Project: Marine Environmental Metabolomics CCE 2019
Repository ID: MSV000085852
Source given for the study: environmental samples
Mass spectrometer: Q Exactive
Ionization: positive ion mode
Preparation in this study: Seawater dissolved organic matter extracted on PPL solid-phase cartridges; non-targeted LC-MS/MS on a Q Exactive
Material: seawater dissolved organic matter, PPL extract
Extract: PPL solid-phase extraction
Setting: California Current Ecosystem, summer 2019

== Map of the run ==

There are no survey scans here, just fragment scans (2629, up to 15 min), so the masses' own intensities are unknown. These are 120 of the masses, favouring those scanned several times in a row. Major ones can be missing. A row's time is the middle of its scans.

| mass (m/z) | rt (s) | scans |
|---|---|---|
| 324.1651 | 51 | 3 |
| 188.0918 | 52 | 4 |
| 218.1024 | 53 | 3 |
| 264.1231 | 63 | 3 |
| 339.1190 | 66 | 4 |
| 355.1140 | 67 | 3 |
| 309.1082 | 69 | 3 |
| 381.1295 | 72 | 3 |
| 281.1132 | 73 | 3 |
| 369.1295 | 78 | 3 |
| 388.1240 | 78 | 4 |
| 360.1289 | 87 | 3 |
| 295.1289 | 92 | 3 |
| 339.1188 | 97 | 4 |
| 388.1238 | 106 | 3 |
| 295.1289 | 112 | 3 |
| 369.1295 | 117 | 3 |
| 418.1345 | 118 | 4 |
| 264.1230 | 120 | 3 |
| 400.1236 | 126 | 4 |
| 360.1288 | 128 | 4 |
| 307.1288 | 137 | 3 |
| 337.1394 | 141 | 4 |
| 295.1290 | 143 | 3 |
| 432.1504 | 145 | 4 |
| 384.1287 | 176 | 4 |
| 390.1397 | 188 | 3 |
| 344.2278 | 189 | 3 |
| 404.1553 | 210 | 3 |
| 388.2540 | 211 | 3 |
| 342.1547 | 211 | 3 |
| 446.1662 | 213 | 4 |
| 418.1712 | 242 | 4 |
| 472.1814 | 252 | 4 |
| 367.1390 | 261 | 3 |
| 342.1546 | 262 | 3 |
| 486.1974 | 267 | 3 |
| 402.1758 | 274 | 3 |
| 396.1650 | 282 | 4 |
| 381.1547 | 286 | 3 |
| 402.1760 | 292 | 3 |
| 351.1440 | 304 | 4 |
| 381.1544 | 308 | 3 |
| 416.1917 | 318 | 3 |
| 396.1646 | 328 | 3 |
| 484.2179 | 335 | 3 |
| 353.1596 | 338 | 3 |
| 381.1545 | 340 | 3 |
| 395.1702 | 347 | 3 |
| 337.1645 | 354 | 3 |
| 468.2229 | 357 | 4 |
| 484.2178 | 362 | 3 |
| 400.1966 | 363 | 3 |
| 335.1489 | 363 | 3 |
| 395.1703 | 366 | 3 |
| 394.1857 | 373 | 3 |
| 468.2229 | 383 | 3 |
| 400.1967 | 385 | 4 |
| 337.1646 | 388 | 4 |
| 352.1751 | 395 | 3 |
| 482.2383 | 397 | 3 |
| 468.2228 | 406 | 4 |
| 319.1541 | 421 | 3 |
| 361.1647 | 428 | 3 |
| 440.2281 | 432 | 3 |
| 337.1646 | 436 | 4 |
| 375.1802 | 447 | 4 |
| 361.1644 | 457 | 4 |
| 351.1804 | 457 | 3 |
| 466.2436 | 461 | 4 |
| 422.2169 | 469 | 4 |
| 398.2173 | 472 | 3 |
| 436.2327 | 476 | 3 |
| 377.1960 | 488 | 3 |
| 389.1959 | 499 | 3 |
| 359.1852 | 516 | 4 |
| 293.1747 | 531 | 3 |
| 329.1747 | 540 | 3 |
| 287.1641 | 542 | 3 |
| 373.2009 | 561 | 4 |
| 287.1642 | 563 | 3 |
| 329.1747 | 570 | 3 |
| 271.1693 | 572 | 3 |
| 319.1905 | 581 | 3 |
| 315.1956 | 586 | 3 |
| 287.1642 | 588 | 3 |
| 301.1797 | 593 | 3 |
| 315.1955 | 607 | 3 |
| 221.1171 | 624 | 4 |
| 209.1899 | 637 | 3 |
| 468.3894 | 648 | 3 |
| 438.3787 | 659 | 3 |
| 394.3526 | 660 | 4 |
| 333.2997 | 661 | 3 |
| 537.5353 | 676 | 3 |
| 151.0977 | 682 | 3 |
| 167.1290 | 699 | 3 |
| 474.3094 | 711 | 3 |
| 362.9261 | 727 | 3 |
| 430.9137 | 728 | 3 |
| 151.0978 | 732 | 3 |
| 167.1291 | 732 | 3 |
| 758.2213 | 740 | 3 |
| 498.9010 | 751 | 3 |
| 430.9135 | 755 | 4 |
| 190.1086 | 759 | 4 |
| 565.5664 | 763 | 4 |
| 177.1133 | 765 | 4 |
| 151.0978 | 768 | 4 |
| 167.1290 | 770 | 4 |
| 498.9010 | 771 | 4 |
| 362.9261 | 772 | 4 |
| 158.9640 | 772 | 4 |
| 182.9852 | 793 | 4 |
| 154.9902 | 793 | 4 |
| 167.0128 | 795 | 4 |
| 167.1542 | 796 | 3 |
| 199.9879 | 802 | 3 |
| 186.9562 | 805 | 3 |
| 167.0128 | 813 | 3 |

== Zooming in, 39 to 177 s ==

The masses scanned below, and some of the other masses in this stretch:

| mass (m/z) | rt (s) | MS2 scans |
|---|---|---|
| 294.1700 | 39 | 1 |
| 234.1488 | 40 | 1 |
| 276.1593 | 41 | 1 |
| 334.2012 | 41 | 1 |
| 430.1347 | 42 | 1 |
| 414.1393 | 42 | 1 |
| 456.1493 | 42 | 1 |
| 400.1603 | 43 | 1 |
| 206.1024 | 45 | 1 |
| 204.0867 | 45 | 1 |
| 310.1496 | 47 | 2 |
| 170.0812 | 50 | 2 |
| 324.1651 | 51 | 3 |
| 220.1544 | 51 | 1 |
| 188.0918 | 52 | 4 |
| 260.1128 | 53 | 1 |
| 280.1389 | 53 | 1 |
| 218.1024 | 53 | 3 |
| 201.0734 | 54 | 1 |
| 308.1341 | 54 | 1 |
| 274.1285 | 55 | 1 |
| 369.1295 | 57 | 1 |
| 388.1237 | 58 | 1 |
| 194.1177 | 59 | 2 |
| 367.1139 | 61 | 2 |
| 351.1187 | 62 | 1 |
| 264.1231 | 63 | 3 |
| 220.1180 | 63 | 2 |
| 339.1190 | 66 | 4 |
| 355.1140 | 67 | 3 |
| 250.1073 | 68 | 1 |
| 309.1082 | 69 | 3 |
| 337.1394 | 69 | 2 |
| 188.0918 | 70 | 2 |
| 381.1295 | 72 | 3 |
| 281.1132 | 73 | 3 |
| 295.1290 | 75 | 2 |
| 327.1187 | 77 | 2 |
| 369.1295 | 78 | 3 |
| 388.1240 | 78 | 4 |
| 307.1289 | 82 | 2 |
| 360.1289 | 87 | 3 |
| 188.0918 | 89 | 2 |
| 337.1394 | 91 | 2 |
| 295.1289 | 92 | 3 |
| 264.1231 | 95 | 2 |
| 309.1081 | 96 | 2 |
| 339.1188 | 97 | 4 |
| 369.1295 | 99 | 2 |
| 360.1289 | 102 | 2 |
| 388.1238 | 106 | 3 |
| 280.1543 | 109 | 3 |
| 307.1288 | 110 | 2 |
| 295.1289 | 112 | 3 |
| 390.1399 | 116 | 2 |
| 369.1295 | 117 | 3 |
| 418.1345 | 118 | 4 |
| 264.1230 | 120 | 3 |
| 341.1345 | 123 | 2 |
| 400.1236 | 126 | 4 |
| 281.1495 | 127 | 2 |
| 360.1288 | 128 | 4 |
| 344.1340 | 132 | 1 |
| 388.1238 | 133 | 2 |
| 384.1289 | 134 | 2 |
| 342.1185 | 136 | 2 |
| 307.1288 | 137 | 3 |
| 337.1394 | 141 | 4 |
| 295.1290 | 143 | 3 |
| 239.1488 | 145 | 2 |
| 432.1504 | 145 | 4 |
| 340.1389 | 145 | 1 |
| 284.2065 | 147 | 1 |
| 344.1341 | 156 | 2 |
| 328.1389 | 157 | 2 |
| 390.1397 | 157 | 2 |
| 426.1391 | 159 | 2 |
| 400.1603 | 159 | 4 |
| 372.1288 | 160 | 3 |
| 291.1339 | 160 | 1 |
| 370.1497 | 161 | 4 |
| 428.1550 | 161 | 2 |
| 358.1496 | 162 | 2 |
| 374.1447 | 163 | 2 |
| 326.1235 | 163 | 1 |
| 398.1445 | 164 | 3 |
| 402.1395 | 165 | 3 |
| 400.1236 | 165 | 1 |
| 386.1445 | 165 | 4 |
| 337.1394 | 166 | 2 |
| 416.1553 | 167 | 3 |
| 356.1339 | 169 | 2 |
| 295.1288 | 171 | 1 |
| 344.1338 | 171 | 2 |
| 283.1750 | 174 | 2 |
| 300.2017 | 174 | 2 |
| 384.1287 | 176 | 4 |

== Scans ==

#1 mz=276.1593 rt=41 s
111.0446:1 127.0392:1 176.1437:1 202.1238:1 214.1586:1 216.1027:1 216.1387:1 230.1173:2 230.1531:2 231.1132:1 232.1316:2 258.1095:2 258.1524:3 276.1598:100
Composition C16H22NO3+; not identified further.

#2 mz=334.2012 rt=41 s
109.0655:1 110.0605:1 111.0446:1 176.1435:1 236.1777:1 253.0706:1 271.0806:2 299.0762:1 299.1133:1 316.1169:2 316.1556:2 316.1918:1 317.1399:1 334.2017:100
Best ion formula, uncertain: C19H28NO4+.
Fragment ions: m/z 109.0655 C7H9O+; m/z 110.0605 C6H8NO+; m/z 111.0446 C6H7O2+; m/z 176.1435 C12H18N+; m/z 236.1777 C15H24O2+•; m/z 316.1918 C19H26NO3+ (H2O lost); m/z 334.2017 C19H28NO4+ precursor

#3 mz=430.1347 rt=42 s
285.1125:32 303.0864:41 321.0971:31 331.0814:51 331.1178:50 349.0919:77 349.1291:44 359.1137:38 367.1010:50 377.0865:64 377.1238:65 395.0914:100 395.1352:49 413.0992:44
Likely formula C18H20O11 ([M+NH4]+, ion C18H24NO11+).

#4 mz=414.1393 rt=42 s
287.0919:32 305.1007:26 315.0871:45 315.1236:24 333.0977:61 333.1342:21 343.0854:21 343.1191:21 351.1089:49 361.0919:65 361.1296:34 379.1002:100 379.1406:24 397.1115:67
Likely formula C18H20O10 ([M+NH4]+, ion C18H24NO10+).
Fragment ions: m/z 287.0919 C16H15O5+; m/z 315.0871 C17H15O6+; m/z 333.0977 C17H17O7+; m/z 351.1089 C17H19O8+ (CH5NO2 lost); m/z 361.0919 C18H17O8+ (2 H2O + NH3 lost)

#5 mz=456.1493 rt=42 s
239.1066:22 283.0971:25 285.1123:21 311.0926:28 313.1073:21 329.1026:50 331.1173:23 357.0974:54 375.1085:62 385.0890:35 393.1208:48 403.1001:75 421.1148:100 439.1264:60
Best ion formula, uncertain: C20H26NO11+.
Fragment ions: m/z 239.1066 C16H15O2+; m/z 283.0971 C17H15O4+; m/z 285.1123 C17H17O4+; m/z 311.0926 C18H15O5+; m/z 313.1073 C18H17O5+; m/z 329.1026 C18H17O6+; m/z 357.0974 C19H17O7+; m/z 375.1085 C19H19O8+; m/z 393.1208 C19H21O9+ (CH5NO2 lost); m/z 421.1148 C20H21O10+ (H2O + NH3 lost); m/z 439.1264 C20H23O11+ (NH3 lost)

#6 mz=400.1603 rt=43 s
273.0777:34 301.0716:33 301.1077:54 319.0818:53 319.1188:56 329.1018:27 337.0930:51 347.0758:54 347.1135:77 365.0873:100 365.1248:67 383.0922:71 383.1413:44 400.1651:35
Likely formula C18H22O9 ([M+NH4]+, ion C18H26NO9+).
Fragment ions: m/z 273.0777 C15H13O5+; m/z 301.0716 C16H13O6+; m/z 301.1077 C17H17O5+; m/z 319.0818 C16H15O7+; m/z 319.1188 C17H19O6+; m/z 337.0930 C16H17O8+; m/z 347.1135 C18H19O7+ (2 H2O + NH3 lost); m/z 365.1248 C18H21O8+ (H2O + NH3 lost); m/z 400.1651 C18H26NO9+ precursor

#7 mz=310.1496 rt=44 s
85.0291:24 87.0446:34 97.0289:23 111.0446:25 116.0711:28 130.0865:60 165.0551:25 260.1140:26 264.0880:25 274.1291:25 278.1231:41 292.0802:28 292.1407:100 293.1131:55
Likely formula C12H23NO8 ([M+H]+, ion C12H24NO8+).
Fragment ions: m/z 85.0291 C4H5O2+; m/z 87.0446 C4H7O2+; m/z 97.0289 C5H5O2+; m/z 111.0446 C6H7O2+; m/z 116.0711 C5H10NO2+; m/z 130.0865 C6H12NO2+; m/z 165.0551 C9H9O3+; m/z 260.1140 C11H18NO6+; m/z 274.1291 C12H20NO6+ (2 H2O lost); m/z 292.1407 C12H22NO7+ (H2O lost)

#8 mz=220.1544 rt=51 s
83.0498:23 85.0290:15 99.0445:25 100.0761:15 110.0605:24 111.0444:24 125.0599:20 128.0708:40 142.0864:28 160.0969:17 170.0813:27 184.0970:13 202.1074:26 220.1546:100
Likely formula C10H21NO4 ([M+H]+, ion C10H22NO4+).
Fragment ions: m/z 83.0498 C5H7O+; m/z 85.0290 C4H5O2+; m/z 99.0445 C5H7O2+; m/z 100.0761 C5H10NO+; m/z 110.0605 C6H8NO+; m/z 111.0444 C6H7O2+; m/z 125.0599 C7H9O2+; m/z 142.0864 C7H12NO2+; m/z 160.0969 C7H14NO3+ (C3H8O lost); m/z 220.1546 C10H22NO4+ precursor

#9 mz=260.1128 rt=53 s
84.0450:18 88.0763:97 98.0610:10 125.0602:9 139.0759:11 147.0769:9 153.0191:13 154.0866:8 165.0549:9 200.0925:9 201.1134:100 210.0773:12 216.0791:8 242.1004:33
Best ion formula, uncertain: C11H18NO6+.
Fragment ions: m/z 84.0450 C4H6NO+; m/z 88.0763 C4H10NO+; m/z 98.0610 C5H8NO+; m/z 125.0602 C7H9O2+; m/z 139.0759 C8H11O2+; m/z 154.0866 C8H12NO2+; m/z 165.0549 C9H9O3+; m/z 200.0925 C9H14NO4+ (C2H4O2 lost); m/z 201.1134 C10H17O4+ (CHNO2 lost); m/z 210.0773 C10H12NO4+

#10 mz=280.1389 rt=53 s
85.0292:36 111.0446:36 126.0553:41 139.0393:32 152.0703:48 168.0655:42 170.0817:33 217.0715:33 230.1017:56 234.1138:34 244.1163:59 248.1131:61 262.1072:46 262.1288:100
Likely formula C11H21NO7 ([M+H]+, ion C11H22NO7+).
Fragment ions: m/z 85.0292 C4H5O2+; m/z 111.0446 C6H7O2+; m/z 126.0553 C6H8NO2+; m/z 139.0393 C7H7O3+; m/z 152.0703 C8H10NO2+; m/z 168.0655 C8H10NO3+; m/z 170.0817 C8H12NO3+; m/z 217.0715 C9H13O6+; m/z 248.1131 C10H18NO6+ (CH4O lost); m/z 262.1288 C11H20NO6+ (H2O lost)

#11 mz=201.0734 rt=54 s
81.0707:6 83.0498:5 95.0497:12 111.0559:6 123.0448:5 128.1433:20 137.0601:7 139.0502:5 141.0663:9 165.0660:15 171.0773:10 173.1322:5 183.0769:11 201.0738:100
Best ion formula, uncertain: C7H14NaO5+. A better scan would help confirm this.

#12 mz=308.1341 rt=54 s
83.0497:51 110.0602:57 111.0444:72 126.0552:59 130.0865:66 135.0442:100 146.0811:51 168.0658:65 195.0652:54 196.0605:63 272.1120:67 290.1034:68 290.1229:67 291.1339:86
Likely formula C12H21NO8 ([M+H]+, ion C12H22NO8+).
Chance of each structure for C12H21NO8 [M+H]+: COC(=O)C1(O)CC(O)C(NC(C)=O)C(CC(O)CO)O1, p=0.08; COC(=O)C1(O)CC(O)C(NC(C)=O)C(C(O)C(C)O)O1, p=0.06; not listed, p=0.86
Fragment ions: m/z 83.0497 C5H7O+; m/z 110.0602 C6H8NO+; m/z 111.0444 C6H7O2+; m/z 126.0552 C6H8NO2+; m/z 130.0865 C6H12NO2+; m/z 135.0442 C8H7O2+; m/z 146.0811 C6H12NO3+; m/z 168.0658 C8H10NO3+; m/z 195.0652 C10H11O4+; m/z 196.0605 C9H10NO4+

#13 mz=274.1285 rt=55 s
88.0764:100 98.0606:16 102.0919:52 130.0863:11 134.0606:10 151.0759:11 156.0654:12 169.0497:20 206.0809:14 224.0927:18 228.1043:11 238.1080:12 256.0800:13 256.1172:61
Likely formula C12H19NO6 ([M+H]+, ion C12H20NO6+).
Fragment ions: m/z 88.0764 C4H10NO+; m/z 98.0606 C5H8NO+; m/z 102.0919 C5H12NO+; m/z 130.0863 C6H12NO2+; m/z 134.0606 C8H8NO+; m/z 151.0759 C9H11O2+; m/z 156.0654 C7H10NO3+; m/z 169.0497 C8H9O4+; m/z 224.0927 C11H14NO4+; m/z 238.1080 C12H16NO4+ (2 H2O lost)

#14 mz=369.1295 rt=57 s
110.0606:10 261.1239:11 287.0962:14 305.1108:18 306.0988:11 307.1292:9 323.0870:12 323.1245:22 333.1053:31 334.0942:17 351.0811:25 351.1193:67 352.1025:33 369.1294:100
Best ion formula, uncertain: C16H21N2O8+. A better scan would help confirm this.
Fragment ions: m/z 110.0606 C6H8NO+; m/z 261.1239 C14H17N2O3+; m/z 305.1108 C12H19NO8+•; m/z 306.0988 C15H16NO6+ (CH5NO2 lost); m/z 307.1292 C15H19N2O5+ (CH2O3 lost); m/z 323.1245 C15H19N2O6+ (CH2O2 lost); m/z 334.0942 C16H16NO7+ (H2O + NH3 lost); m/z 351.1193 C16H19N2O7+ (H2O lost); m/z 369.1294 C16H21N2O8+ precursor

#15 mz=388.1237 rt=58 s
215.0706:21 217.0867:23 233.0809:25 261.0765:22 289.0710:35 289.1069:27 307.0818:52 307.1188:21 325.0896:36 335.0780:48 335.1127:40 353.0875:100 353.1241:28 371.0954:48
Likely formula C16H18O10 ([M+NH4]+, ion C16H22NO10+).
Fragment ions: m/z 215.0706 C13H11O3+; m/z 217.0867 C13H13O3+; m/z 233.0809 C13H13O4+; m/z 261.0765 C14H13O5+; m/z 289.0710 C15H13O6+; m/z 307.0818 C15H15O7+; m/z 335.0780 C16H15O8+ (2 H2O + NH3 lost); m/z 353.0875 C16H17O9+ (H2O + NH3 lost)

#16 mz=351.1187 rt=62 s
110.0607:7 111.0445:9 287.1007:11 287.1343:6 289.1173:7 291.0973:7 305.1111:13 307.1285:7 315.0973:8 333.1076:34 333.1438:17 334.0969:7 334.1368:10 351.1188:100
Best ion formula, uncertain: C16H19N2O7+. A better scan would help confirm this.

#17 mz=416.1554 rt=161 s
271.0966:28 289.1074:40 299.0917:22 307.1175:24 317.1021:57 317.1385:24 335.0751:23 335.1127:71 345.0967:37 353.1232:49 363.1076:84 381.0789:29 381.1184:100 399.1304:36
Likely formula C18H22O10 ([M+NH4]+, ion C18H26NO10+).
Fragment ions: m/z 271.0966 C16H15O4+; m/z 289.1074 C16H17O5+; m/z 299.0917 C17H15O5+; m/z 317.1021 C17H17O6+; m/z 335.1127 C17H19O7+; m/z 353.1232 C17H21O8+ (CH5NO2 lost); m/z 363.1076 C18H19O8+ (2 H2O + NH3 lost); m/z 381.1184 C18H21O9+ (H2O + NH3 lost); m/z 399.1304 C18H23O10+ (NH3 lost)

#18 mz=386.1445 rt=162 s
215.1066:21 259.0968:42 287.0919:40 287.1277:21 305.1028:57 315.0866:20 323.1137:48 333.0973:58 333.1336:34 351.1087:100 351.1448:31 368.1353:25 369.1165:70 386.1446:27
Composition C17H24NO9+; not identified further.
Fragment ions: m/z 215.1066 C14H15O2+; m/z 259.0968 C15H15O4+; m/z 287.0919 C16H15O5+; m/z 305.1028 C16H17O6+; m/z 315.0866 C17H15O6+; m/z 323.1137 C16H19O7+ (CH5NO2 lost); m/z 333.0973 C17H17O7+ (2 H2O + NH3 lost); m/z 351.1087 C17H19O8+ (H2O + NH3 lost); m/z 368.1353 C17H22NO8+ (H2O lost); m/z 386.1446 C17H24NO9+ precursor

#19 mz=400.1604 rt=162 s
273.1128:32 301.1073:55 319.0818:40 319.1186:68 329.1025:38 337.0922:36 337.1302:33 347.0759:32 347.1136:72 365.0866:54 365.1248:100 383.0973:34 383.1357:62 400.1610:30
Likely formula C18H22O9 ([M+NH4]+, ion C18H26NO9+).
Fragment ions: m/z 273.1128 C16H17O4+; m/z 301.1073 C17H17O5+; m/z 319.0818 C16H15O7+; m/z 319.1186 C17H19O6+; m/z 329.1025 C18H17O6+; m/z 337.0922 C16H17O8+; m/z 337.1302 C17H21O7+ (CH5NO2 lost); m/z 347.1136 C18H19O7+ (2 H2O + NH3 lost); m/z 365.1248 C18H21O8+ (H2O + NH3 lost); m/z 383.1357 C18H23O9+ (NH3 lost); m/z 400.1610 C18H26NO9+ precursor

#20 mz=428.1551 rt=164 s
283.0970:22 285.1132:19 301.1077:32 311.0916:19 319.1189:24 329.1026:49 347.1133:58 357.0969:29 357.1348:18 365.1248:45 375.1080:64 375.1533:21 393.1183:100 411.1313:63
Composition C19H26NO10+; not identified further.
Fragment ions: m/z 283.0970 C17H15O4+; m/z 285.1132 C17H17O4+; m/z 301.1077 C17H17O5+; m/z 311.0916 C18H15O5+; m/z 319.1189 C17H19O6+; m/z 329.1026 C18H17O6+; m/z 347.1133 C18H19O7+; m/z 365.1248 C18H21O8+ (CH5NO2 lost); m/z 375.1080 C19H19O8+ (2 H2O + NH3 lost); m/z 375.1533 C16H25NO9+•; m/z 393.1183 C19H21O9+ (H2O + NH3 lost); m/z 411.1313 C19H23O10+ (NH3 lost)

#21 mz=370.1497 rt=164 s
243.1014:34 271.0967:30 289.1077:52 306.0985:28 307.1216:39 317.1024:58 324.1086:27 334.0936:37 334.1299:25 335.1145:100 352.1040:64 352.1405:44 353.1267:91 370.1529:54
Composition C17H24NO8+; not identified further.
Fragment ions: m/z 271.0967 C16H15O4+; m/z 289.1077 C16H17O5+; m/z 306.0985 C15H16NO6+; m/z 317.1024 C17H17O6+ (2 H2O + NH3 lost); m/z 324.1086 C15H18NO7+ (C2H6O lost); m/z 334.1299 C17H20NO6+ (2 H2O lost); m/z 335.1145 C17H19O7+ (H2O + NH3 lost); m/z 352.1405 C17H22NO7+ (H2O lost); m/z 370.1529 C17H24NO8+ precursor

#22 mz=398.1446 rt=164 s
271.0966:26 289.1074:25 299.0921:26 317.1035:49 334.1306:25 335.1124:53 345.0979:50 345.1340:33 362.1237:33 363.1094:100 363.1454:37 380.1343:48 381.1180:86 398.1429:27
Composition C18H24NO9+; not identified further.
Fragment ions: m/z 271.0966 C16H15O4+; m/z 289.1074 C16H17O5+; m/z 299.0921 C17H15O5+; m/z 317.1035 C17H17O6+; m/z 334.1306 C17H20NO6+ (CH2O2 + H2O lost); m/z 345.0979 C18H17O7+ (2 H2O + NH3 lost); m/z 362.1237 C18H20NO7+ (2 H2O lost); m/z 363.1094 C18H19O8+ (H2O + NH3 lost); m/z 380.1343 C18H22NO8+ (H2O lost); m/z 398.1429 C18H24NO9+ precursor

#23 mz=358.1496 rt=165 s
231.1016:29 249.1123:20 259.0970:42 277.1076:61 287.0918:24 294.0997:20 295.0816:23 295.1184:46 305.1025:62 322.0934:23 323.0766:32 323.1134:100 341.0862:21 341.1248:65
Composition C16H24NO8+; not identified further.
Fragment ions: m/z 231.1016 C14H15O3+; m/z 249.1123 C14H17O4+; m/z 259.0970 C15H15O4+; m/z 277.1076 C15H17O5+; m/z 287.0918 C16H15O5+; m/z 295.0816 C14H15O7+; m/z 295.1184 C15H19O6+ (CH5NO2 lost); m/z 305.1025 C16H17O6+ (2 H2O + NH3 lost); m/z 323.1134 C16H19O7+ (H2O + NH3 lost); m/z 341.1248 C16H21O8+ (NH3 lost)

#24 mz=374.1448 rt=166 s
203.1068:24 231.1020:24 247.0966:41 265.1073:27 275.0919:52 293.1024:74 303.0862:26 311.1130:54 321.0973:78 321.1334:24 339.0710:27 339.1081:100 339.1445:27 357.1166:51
Likely formula C16H20O9 ([M+NH4]+, ion C16H24NO9+).
Fragment ions: m/z 203.1068 C13H15O2+; m/z 231.1020 C14H15O3+; m/z 247.0966 C14H15O4+; m/z 265.1073 C14H17O5+; m/z 275.0919 C15H15O5+; m/z 293.1024 C15H17O6+; m/z 311.1130 C15H19O7+ (CH5NO2 lost); m/z 321.0973 C16H17O7+ (2 H2O + NH3 lost); m/z 339.1081 C16H19O8+ (H2O + NH3 lost)

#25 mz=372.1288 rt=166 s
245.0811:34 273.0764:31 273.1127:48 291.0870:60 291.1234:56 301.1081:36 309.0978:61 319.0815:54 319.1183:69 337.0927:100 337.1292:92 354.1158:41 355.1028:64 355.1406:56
Composition C16H22NO9+; not identified further.
Fragment ions: m/z 245.0811 C14H13O4+; m/z 273.0764 C15H13O5+; m/z 291.0870 C15H15O6+; m/z 309.0978 C15H17O7+ (CH5NO2 lost); m/z 319.0815 C16H15O7+ (2 H2O + NH3 lost); m/z 337.0927 C16H17O8+ (H2O + NH3 lost); m/z 355.1028 C16H19O9+ (NH3 lost)

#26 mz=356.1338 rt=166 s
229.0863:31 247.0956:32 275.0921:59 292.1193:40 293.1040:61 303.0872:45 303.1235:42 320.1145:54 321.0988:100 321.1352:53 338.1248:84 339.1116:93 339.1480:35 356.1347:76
Composition C16H22NO8+; not identified further.
Fragment ions: m/z 229.0863 C14H13O3+; m/z 275.0921 C15H15O5+; m/z 292.1193 C15H18NO5+ (CH2O2 + H2O lost); m/z 293.1040 C15H17O6+ (CH5NO2 lost); m/z 303.0872 C16H15O6+ (2 H2O + NH3 lost); m/z 320.1145 C16H18NO6+ (2 H2O lost); m/z 321.0988 C16H17O7+ (H2O + NH3 lost); m/z 338.1248 C16H20NO7+ (H2O lost); m/z 356.1347 C16H22NO8+ precursor

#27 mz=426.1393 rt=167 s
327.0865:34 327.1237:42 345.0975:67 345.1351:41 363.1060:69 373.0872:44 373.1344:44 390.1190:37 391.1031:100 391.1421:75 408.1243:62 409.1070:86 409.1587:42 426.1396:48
Composition C19H24NO10+; not identified further. This ion alone may not settle the call.
Fragment ions: m/z 327.0865 C18H15O6+; m/z 345.0975 C18H17O7+; m/z 390.1190 C19H20NO8+ (2 H2O lost); m/z 391.1031 C19H19O9+ (H2O + NH3 lost); m/z 426.1396 C19H24NO10+ precursor

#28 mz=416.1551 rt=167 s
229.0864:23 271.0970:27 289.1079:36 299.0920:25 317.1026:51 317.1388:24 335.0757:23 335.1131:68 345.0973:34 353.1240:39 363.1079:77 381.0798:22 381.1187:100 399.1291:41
Likely formula C18H22O10 ([M+NH4]+, ion C18H26NO10+).
Fragment ions: m/z 271.0970 C16H15O4+; m/z 289.1079 C16H17O5+; m/z 299.0920 C17H15O5+; m/z 317.1026 C17H17O6+; m/z 335.1131 C17H19O7+; m/z 345.0973 C18H17O7+; m/z 353.1240 C17H21O8+ (CH5NO2 lost); m/z 363.1079 C18H19O8+ (2 H2O + NH3 lost); m/z 381.1187 C18H21O9+ (H2O + NH3 lost); m/z 399.1291 C18H23O10+ (NH3 lost)

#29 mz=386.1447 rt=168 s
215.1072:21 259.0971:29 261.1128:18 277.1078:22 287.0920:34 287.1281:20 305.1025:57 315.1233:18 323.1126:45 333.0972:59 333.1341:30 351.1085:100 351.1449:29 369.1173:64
Likely formula C17H20O9 ([M+NH4]+, ion C17H24NO9+).
Fragment ions: m/z 215.1072 C14H15O2+; m/z 259.0971 C15H15O4+; m/z 261.1128 C15H17O4+; m/z 277.1078 C15H17O5+; m/z 287.0920 C16H15O5+; m/z 305.1025 C16H17O6+; m/z 323.1126 C16H19O7+ (CH5NO2 lost); m/z 333.0972 C17H17O7+ (2 H2O + NH3 lost); m/z 351.1085 C17H19O8+ (H2O + NH3 lost)

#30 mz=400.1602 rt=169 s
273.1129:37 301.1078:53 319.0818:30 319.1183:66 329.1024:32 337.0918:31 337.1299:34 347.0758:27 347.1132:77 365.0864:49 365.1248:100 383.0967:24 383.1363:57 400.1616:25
Likely formula C18H22O9 ([M+NH4]+, ion C18H26NO9+).
Fragment ions: m/z 273.1129 C16H17O4+; m/z 301.1078 C17H17O5+; m/z 319.0818 C16H15O7+; m/z 319.1183 C17H19O6+; m/z 329.1024 C18H17O6+; m/z 337.1299 C17H21O7+ (CH5NO2 lost); m/z 347.1132 C18H19O7+ (2 H2O + NH3 lost); m/z 365.1248 C18H21O8+ (H2O + NH3 lost); m/z 383.1363 C18H23O9+ (NH3 lost); m/z 400.1616 C18H26NO9+ precursor

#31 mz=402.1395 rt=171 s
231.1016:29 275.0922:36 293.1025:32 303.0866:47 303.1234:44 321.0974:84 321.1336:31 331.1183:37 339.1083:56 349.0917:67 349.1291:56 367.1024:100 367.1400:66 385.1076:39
Likely formula C17H20O10 ([M+NH4]+, ion C17H24NO10+).
Fragment ions: m/z 231.1016 C14H15O3+; m/z 275.0922 C15H15O5+; m/z 293.1025 C15H17O6+; m/z 303.0866 C16H15O6+; m/z 321.0974 C16H17O7+; m/z 339.1083 C16H19O8+ (CH5NO2 lost); m/z 367.1024 C17H19O9+ (H2O + NH3 lost)

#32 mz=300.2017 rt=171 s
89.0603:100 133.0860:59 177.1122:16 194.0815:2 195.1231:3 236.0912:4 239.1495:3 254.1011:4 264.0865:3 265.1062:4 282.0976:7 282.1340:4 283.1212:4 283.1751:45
Best structure, with high confidence: Hexaethylene glycol, OCCOCCOCCOCCOCCOCCO (C12H26O7, [M+NH4]+). Likely class: Organooxygen compounds.
Chance of each structure for C12H26O7 [M+NH4]+: Hexaethylene glycol, OCCOCCOCCOCCOCCOCCO, p=0.94; not listed, p=0.06
Fragment ions: m/z 89.0603 C4H9O2+ from *CCOCCO; m/z 133.0860 C6H13O3+ from *CCOCCOCCO

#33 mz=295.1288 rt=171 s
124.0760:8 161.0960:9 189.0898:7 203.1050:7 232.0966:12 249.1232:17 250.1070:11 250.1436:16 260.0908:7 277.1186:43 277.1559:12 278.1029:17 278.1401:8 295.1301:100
Composition C14H19N2O5+; not identified further.
Fragment ions: m/z 124.0760 C7H10NO+; m/z 161.0960 C11H13O+; m/z 277.1186 C14H17N2O4+ (H2O lost); m/z 278.1029 C14H16NO5+ (NH3 lost); m/z 295.1301 C14H19N2O5+ precursor

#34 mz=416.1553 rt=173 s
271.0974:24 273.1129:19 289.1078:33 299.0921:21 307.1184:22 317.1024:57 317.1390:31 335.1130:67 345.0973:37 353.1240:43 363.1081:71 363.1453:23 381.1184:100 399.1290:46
Likely formula C18H22O10 ([M+NH4]+, ion C18H26NO10+).
Fragment ions: m/z 271.0974 C16H15O4+; m/z 273.1129 C16H17O4+; m/z 289.1078 C16H17O5+; m/z 299.0921 C17H15O5+; m/z 307.1184 C16H19O6+; m/z 317.1024 C17H17O6+; m/z 335.1130 C17H19O7+; m/z 345.0973 C18H17O7+; m/z 353.1240 C17H21O8+ (CH5NO2 lost); m/z 363.1081 C18H19O8+ (2 H2O + NH3 lost); m/z 381.1184 C18H21O9+ (H2O + NH3 lost); m/z 399.1290 C18H23O10+ (NH3 lost)

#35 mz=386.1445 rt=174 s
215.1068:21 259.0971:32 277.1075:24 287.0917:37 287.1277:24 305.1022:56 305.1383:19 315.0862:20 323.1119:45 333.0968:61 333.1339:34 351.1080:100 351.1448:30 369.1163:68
Likely formula C17H20O9 ([M+NH4]+, ion C17H24NO9+).
Fragment ions: m/z 215.1068 C14H15O2+; m/z 259.0971 C15H15O4+; m/z 277.1075 C15H17O5+; m/z 287.0917 C16H15O5+; m/z 305.1022 C16H17O6+; m/z 351.1080 C17H19O8+ (H2O + NH3 lost)

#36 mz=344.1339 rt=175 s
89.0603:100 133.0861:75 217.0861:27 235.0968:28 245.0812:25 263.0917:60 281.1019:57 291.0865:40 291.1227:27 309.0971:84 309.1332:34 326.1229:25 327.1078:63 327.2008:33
Likely formula C15H18O8 ([M+NH4]+, ion C15H22NO8+).
Fragment ions: m/z 89.0603 C4H9O2+; m/z 133.0861 C6H13O3+; m/z 217.0861 C13H13O3+; m/z 235.0968 C13H15O4+; m/z 245.0812 C14H13O4+; m/z 263.0917 C14H15O5+; m/z 291.0865 C15H15O6+ (2 H2O + NH3 lost); m/z 309.0971 C15H17O7+ (H2O + NH3 lost); m/z 327.1078 C15H19O8+ (NH3 lost)

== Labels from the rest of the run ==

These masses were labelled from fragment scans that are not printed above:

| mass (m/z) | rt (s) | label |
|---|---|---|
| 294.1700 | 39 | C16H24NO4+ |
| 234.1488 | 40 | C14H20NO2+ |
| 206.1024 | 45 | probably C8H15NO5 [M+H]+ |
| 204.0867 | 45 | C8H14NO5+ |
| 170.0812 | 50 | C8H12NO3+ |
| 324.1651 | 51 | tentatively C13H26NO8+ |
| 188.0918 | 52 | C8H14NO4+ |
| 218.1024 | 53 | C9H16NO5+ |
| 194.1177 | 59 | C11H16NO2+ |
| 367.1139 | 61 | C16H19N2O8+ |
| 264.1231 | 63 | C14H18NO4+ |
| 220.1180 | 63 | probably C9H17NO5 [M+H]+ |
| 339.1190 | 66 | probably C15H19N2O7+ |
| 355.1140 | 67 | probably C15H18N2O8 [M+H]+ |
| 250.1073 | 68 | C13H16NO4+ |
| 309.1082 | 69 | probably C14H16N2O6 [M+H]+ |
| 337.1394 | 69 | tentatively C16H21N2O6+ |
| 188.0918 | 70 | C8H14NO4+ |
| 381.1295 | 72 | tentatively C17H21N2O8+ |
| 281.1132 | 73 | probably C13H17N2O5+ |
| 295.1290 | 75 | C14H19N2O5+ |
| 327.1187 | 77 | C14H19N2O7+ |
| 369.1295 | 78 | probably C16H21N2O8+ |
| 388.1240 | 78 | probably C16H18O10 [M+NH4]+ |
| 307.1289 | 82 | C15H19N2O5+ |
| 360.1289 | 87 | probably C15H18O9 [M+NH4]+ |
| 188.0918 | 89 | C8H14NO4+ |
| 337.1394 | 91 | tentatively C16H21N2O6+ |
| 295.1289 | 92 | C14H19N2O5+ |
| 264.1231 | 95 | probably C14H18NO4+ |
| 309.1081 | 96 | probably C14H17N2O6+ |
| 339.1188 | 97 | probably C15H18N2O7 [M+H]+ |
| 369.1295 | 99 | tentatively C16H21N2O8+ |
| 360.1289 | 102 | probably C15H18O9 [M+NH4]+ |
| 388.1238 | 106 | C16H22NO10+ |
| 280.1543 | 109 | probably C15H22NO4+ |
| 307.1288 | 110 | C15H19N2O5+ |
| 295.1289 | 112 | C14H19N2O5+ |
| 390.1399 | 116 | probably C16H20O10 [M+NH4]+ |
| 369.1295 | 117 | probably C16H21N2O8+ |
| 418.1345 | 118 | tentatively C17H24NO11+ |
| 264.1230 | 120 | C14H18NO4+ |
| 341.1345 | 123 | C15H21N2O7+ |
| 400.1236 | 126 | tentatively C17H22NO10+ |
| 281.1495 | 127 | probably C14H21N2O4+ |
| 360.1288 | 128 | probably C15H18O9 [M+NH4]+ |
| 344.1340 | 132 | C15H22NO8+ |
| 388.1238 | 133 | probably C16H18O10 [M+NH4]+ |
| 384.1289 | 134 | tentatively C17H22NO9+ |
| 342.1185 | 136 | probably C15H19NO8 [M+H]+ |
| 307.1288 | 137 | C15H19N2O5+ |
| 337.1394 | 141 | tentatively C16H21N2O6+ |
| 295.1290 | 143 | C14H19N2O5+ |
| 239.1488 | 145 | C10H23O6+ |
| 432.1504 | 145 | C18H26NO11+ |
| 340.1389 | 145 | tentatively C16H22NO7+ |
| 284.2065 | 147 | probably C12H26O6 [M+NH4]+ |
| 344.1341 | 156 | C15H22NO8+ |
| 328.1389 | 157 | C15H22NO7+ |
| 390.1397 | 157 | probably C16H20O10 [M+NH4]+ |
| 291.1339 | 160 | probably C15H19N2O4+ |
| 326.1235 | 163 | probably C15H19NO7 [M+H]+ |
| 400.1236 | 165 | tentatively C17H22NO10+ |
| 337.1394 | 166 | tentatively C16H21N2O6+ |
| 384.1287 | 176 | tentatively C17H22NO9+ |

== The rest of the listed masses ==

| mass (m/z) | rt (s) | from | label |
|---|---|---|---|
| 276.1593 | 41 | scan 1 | probably C16H22NO3+ |
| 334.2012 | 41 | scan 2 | tentatively C19H28NO4+ |
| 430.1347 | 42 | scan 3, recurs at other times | probably C18H20O11 [M+NH4]+ (perhaps background, or a peak's tail) |
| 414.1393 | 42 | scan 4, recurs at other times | probably C18H20O10 [M+NH4]+ (perhaps background, or a peak's tail) |
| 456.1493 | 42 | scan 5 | tentatively C20H26NO11+ |
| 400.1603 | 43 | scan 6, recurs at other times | probably C18H22O9 [M+NH4]+ (perhaps background, or a peak's tail) |
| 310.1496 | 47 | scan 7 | probably C12H23NO8 [M+H]+ |
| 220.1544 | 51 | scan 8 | probably C10H21NO4 [M+H]+ |
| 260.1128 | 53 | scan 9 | tentatively C11H18NO6+ |
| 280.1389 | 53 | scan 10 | probably C11H21NO7 [M+H]+ |
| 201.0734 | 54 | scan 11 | tentatively C7H14NaO5+ |
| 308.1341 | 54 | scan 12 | probably C12H21NO8 [M+H]+ |
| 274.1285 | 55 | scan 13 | probably C12H19NO6 [M+H]+ |
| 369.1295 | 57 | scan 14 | tentatively C16H21N2O8+ |
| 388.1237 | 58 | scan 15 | probably C16H18O10 [M+NH4]+ |
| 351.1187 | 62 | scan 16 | tentatively C16H19N2O7+ |
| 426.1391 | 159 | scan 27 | probably C19H24NO10+ |
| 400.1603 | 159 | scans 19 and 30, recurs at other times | probably C18H22O9 [M+NH4]+ (perhaps background, or a peak's tail) |
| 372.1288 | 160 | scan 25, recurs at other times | C16H22NO9+ (perhaps background, or a peak's tail) |
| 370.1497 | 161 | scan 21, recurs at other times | C17H24NO8+ (perhaps background, or a peak's tail) |
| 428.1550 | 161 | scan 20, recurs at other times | C19H26NO10+ (perhaps background, or a peak's tail) |
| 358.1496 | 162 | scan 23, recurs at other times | C16H24NO8+ (perhaps background, or a peak's tail) |
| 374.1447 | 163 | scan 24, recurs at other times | probably C16H20O9 [M+NH4]+ (perhaps background, or a peak's tail) |
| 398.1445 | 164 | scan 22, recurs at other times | C18H24NO9+ (perhaps background, or a peak's tail) |
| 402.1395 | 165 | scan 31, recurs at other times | probably C17H20O10 [M+NH4]+ (perhaps background, or a peak's tail) |
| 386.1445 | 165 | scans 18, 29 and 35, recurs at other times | probably C17H20O9 [M+NH4]+ (perhaps background, or a peak's tail) |
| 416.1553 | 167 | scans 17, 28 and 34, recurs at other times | probably C18H22O10 [M+NH4]+ (perhaps background, or a peak's tail) |
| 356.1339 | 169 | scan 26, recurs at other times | C16H22NO8+ (perhaps background, or a peak's tail) |
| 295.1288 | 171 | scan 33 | C14H19N2O5+ |
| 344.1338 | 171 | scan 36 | probably C15H18O8 [M+NH4]+ |
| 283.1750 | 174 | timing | probably [M+H]+ of the molecule that gives 300.2017 (Hexaethylene glycol), usually a lab contaminant |
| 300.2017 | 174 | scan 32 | Hexaethylene glycol, C12H26O7 [M+NH4]+, usually a lab contaminant |

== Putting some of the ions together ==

- At 174 s, 2 masses probably come from one molecule, Hexaethylene glycol (C12H26O7), usually a lab contaminant: 300.2017 [M+NH4]+ and 283.1750 [M+H]+.